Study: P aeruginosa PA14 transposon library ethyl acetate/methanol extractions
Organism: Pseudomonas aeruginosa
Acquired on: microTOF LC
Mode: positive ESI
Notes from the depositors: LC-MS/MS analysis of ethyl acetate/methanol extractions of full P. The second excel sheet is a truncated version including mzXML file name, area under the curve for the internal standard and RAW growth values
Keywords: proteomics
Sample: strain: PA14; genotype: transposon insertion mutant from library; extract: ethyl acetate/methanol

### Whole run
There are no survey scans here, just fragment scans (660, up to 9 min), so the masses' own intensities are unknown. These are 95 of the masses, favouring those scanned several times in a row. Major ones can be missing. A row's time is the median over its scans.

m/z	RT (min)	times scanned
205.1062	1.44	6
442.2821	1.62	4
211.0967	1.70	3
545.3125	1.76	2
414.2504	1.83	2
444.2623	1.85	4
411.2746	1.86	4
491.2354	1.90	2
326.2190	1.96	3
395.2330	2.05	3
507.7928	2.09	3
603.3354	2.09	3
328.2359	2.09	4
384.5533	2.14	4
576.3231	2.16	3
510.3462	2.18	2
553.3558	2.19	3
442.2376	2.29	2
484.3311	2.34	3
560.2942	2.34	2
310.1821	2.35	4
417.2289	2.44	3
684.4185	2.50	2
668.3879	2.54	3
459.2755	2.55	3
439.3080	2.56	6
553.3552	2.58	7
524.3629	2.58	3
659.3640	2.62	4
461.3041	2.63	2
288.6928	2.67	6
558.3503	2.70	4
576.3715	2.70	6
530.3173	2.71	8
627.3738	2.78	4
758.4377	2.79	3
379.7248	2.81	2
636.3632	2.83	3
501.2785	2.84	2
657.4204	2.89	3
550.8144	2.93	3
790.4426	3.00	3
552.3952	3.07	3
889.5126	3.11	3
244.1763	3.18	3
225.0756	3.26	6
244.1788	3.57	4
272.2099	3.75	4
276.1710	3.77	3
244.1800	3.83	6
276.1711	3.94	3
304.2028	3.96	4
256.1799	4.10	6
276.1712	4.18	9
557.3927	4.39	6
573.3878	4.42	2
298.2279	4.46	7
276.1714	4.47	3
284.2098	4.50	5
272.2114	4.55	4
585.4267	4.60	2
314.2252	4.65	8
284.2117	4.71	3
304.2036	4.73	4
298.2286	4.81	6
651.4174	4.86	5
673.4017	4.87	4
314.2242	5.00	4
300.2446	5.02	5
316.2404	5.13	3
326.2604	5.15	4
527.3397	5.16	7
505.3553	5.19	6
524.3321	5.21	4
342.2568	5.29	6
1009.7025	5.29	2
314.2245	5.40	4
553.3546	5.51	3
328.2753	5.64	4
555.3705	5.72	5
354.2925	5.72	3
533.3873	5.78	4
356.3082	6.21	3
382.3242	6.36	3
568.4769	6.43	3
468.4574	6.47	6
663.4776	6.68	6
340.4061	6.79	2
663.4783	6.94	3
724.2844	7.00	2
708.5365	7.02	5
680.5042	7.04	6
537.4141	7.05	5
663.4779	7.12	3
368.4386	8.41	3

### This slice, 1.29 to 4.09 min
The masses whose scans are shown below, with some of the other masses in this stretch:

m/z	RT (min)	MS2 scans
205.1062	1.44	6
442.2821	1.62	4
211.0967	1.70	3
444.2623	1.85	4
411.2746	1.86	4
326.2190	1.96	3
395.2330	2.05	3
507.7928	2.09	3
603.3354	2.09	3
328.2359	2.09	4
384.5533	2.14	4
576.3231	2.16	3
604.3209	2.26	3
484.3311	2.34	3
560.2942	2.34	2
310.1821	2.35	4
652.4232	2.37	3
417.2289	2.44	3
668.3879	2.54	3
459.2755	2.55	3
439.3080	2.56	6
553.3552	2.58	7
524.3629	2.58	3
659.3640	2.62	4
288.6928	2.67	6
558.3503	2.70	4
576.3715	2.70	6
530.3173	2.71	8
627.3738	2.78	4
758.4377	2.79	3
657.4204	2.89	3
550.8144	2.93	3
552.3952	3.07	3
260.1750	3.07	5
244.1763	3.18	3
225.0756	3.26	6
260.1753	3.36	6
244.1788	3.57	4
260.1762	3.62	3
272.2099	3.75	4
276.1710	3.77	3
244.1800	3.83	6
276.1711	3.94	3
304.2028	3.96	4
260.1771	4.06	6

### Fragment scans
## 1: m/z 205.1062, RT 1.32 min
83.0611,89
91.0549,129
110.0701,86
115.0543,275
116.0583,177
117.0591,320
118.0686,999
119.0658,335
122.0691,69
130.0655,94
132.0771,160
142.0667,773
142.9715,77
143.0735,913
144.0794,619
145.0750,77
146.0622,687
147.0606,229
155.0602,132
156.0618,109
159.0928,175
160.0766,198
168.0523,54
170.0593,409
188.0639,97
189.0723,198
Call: Reads as calcium adduct ion (CaC6H19N3O2+).

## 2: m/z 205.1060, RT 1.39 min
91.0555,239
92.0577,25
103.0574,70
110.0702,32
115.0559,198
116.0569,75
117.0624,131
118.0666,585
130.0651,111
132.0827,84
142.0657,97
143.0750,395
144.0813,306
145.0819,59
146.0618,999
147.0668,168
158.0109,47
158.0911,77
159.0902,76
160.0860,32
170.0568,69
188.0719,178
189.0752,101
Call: Reads as calcium adduct ion (CaC6H19N3O2+).

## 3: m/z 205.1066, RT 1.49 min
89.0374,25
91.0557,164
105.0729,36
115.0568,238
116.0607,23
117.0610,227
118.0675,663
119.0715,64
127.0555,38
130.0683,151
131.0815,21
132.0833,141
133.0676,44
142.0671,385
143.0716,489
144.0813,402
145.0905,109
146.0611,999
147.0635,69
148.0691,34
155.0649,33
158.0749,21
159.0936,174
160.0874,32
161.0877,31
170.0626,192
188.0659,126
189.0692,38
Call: Reads as calcium adduct ion (CaC6H19N3O2+).

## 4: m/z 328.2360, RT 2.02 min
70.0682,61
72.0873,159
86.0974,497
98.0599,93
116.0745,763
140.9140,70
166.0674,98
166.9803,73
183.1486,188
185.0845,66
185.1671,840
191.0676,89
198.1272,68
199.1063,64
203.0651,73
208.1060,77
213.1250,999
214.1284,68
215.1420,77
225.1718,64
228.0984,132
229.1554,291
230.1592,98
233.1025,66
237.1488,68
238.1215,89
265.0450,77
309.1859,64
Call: Best ion formula, uncertain: C14H34NO7+. This spectrum alone may not be enough to confirm it. Some main peaks are unassigned, so the spectrum may be mixed.

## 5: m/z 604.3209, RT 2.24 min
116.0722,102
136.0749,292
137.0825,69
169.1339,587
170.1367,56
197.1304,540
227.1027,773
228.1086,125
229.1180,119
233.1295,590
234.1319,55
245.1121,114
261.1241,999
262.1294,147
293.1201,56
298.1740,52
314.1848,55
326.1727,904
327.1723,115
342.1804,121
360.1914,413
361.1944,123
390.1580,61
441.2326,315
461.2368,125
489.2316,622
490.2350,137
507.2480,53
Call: [M+H]+ of C29H42N6O8; probably CC(C)C(N)C(=O)N1CCCC1C(=O)NC(Cc1ccc(O)cc1)C(=O)N1CCCC1C(=O)NC(CCC(N)=O)C(=O)O or a near isomer. Likely class: Polypeptides. What was isolated is the M+1 isotope of that ion.

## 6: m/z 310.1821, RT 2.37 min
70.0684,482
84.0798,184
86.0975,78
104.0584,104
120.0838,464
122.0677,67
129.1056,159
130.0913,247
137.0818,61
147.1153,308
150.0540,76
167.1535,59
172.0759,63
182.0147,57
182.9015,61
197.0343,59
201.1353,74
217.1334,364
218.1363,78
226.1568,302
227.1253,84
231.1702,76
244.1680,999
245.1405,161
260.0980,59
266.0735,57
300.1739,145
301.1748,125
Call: Best ion formula, uncertain: C20H24NO2+. This spectrum alone may not be enough to confirm it. Some main peaks are unassigned, so the spectrum may be mixed.

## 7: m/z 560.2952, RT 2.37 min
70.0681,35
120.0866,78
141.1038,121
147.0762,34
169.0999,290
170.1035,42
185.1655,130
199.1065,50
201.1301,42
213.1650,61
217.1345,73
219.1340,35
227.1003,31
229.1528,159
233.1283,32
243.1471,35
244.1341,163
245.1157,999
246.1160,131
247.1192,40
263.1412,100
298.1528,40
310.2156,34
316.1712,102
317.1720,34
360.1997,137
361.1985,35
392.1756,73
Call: Likely formula C24H41N5O10 ([M+H]+, ion C24H42N5O10+). Likely class: Polypeptides. This scan alone may not settle the call.
Ranked candidates for C24H41N5O10 [M+H]+:
  CCC(C)C(NC(=O)C(CCC(=O)O)NC(=O)C(N)C(C)O)C(=O)N1CCCC1C(=O)NC(C(=O)O)C(C)O (in silico): 10%
  CC(C)CC(NC(=O)C(CCC(=O)O)NC(=O)C(N)C(C)O)C(=O)N1CCCC1C(=O)NC(C(=O)O)C(C)O (in silico): 6%
  not listed: 84%
Peak assignments:
  m/z 392.1756 C14H26N5O8+
  m/z 316.1712 C10H26N3O8+
  m/z 244.1341 C15H18NO2+
  m/z 229.1528 C11H21N2O3+
  m/z 217.1345 C13H17N2O+
  m/z 213.1650 C16H21+
  m/z 199.1065 C9H15N2O3+
  m/z 185.1655 C10H21N2O+
  m/z 169.0999 C13H13+
  m/z 141.1038 C7H13N2O+

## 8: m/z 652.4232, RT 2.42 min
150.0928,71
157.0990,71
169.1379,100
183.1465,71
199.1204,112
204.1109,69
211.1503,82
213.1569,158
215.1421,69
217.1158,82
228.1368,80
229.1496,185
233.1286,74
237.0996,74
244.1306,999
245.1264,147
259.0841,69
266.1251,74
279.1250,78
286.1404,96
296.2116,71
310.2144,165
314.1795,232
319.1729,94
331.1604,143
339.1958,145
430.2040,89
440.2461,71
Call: Best ion formula, uncertain: C39H58NO7+. This spectrum alone may not be enough to confirm it.
Peak assignments:
  m/z 440.2461 C26H34NO5+
  m/z 339.1958 C22H27O3+
  m/z 310.2144 C21H28NO+
  m/z 266.1251 C10H20NO7+
  m/z 228.1368 C15H18NO+
  m/z 215.1421 C15H19O+
  m/z 211.1503 C16H19+
  m/z 150.0928 C9H12NO+

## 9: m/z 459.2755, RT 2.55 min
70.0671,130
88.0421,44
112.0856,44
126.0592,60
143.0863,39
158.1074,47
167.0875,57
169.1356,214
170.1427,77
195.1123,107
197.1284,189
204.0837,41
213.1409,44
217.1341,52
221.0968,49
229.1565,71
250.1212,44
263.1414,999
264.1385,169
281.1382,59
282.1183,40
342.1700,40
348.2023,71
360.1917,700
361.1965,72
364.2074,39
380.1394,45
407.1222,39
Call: Best ion formula, uncertain: C27H39O6+. This spectrum alone may not be enough to confirm it. Some main peaks are unassigned, so the spectrum may be mixed.

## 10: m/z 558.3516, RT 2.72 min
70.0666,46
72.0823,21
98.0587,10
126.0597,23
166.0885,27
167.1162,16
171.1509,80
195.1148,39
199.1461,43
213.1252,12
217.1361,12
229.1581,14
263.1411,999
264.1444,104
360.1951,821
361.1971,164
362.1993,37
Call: Best ion formula, uncertain: C26H48N5O8+. This ion alone may not settle the call.

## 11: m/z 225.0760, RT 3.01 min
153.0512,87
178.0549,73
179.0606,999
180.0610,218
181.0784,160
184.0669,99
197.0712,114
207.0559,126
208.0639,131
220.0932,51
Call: Best ion formula, uncertain: C12H9N4O+.

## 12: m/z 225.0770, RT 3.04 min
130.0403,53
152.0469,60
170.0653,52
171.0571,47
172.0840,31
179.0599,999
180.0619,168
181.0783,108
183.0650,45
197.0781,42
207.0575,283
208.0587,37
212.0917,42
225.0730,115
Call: Best ion formula, uncertain: C12H9N4O+.

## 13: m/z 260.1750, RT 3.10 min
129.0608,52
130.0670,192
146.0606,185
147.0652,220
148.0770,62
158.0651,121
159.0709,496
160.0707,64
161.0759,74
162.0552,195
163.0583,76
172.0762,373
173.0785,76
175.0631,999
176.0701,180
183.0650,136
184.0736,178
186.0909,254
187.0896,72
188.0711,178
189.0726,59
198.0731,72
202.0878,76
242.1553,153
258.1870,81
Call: Reads as calcium adduct ion (CaC15H26N+).

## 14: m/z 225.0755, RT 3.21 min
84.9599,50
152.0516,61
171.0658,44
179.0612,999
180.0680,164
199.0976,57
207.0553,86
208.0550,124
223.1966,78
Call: Best ion formula, uncertain: C12H9N4O+. This scan alone may not settle the call.

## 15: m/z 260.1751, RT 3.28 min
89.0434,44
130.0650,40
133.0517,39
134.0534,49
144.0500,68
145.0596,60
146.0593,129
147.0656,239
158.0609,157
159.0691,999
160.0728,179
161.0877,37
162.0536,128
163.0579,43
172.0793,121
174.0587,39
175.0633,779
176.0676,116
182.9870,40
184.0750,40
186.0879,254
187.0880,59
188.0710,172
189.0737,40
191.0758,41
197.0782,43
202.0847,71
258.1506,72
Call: Reads as calcium adduct ion (CaC15H26N+).

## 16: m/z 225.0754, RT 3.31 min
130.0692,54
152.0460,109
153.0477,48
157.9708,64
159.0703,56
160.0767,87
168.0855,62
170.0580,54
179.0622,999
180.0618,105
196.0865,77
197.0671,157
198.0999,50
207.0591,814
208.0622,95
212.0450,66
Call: Best ion formula, uncertain: C12H9N4O+. Some main peaks are unassigned, so the spectrum may be mixed.

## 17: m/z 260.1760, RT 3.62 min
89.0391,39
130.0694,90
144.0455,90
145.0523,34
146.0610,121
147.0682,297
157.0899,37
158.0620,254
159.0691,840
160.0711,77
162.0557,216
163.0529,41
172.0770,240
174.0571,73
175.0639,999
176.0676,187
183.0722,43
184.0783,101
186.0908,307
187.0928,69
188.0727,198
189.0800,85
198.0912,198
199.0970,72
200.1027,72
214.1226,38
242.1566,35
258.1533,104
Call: Reads as calcium adduct ion (CaC15H26N+).

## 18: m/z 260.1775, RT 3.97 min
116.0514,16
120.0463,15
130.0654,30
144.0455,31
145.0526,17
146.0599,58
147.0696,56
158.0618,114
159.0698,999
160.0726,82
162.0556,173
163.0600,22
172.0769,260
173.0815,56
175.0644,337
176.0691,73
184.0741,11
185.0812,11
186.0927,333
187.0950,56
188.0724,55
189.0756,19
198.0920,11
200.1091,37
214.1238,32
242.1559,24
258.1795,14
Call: Best ion formula, uncertain: C15H22N3O+. This spectrum alone may not be enough to confirm it.

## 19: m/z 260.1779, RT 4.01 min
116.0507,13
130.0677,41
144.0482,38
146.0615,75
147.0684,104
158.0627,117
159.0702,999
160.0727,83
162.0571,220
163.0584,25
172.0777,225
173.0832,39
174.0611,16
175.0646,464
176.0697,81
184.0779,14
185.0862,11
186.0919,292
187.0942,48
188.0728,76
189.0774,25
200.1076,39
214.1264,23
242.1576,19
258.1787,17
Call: Best ion formula, uncertain: C15H22N3O+. This spectrum alone may not be enough to confirm it.

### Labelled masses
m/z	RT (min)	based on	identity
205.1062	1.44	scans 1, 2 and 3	probably a calcium adduct ion
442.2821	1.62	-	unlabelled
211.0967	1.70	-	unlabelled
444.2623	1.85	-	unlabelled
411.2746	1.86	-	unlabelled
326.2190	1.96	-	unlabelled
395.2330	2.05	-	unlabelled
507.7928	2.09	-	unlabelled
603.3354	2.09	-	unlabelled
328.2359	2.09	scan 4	tentatively C14H34NO7+ (the spectrum may be mixed)
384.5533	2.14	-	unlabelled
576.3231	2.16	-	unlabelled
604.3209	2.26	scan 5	perhaps an isotope peak of C29H43N6O8+
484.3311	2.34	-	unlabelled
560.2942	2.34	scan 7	probably C24H41N5O10 [M+H]+
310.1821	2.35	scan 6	tentatively C20H24NO2+ (the spectrum may be mixed)
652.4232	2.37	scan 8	tentatively C39H58NO7+
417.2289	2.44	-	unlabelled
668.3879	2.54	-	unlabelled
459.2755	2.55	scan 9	tentatively C27H39O6+ (the spectrum may be mixed)
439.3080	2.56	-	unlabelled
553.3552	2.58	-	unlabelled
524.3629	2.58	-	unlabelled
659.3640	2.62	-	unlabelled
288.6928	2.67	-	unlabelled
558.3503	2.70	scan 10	tentatively C26H48N5O8+
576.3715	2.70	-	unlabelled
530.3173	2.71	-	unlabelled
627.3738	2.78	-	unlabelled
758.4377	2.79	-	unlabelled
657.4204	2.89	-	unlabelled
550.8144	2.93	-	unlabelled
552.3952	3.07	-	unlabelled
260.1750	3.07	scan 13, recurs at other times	probably a calcium adduct ion (perhaps background, or a peak's tail)
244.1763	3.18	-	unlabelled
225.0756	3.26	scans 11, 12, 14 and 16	tentatively C12H9N4O+
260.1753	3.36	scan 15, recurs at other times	probably a calcium adduct ion (perhaps background, or a peak's tail)
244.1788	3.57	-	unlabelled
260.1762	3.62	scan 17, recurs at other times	probably a calcium adduct ion (perhaps background, or a peak's tail)
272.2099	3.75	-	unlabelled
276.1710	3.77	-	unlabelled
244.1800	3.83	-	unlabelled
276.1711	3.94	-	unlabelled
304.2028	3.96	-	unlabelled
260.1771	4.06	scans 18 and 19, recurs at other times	tentatively C15H22N3O+ (perhaps background, or a peak's tail)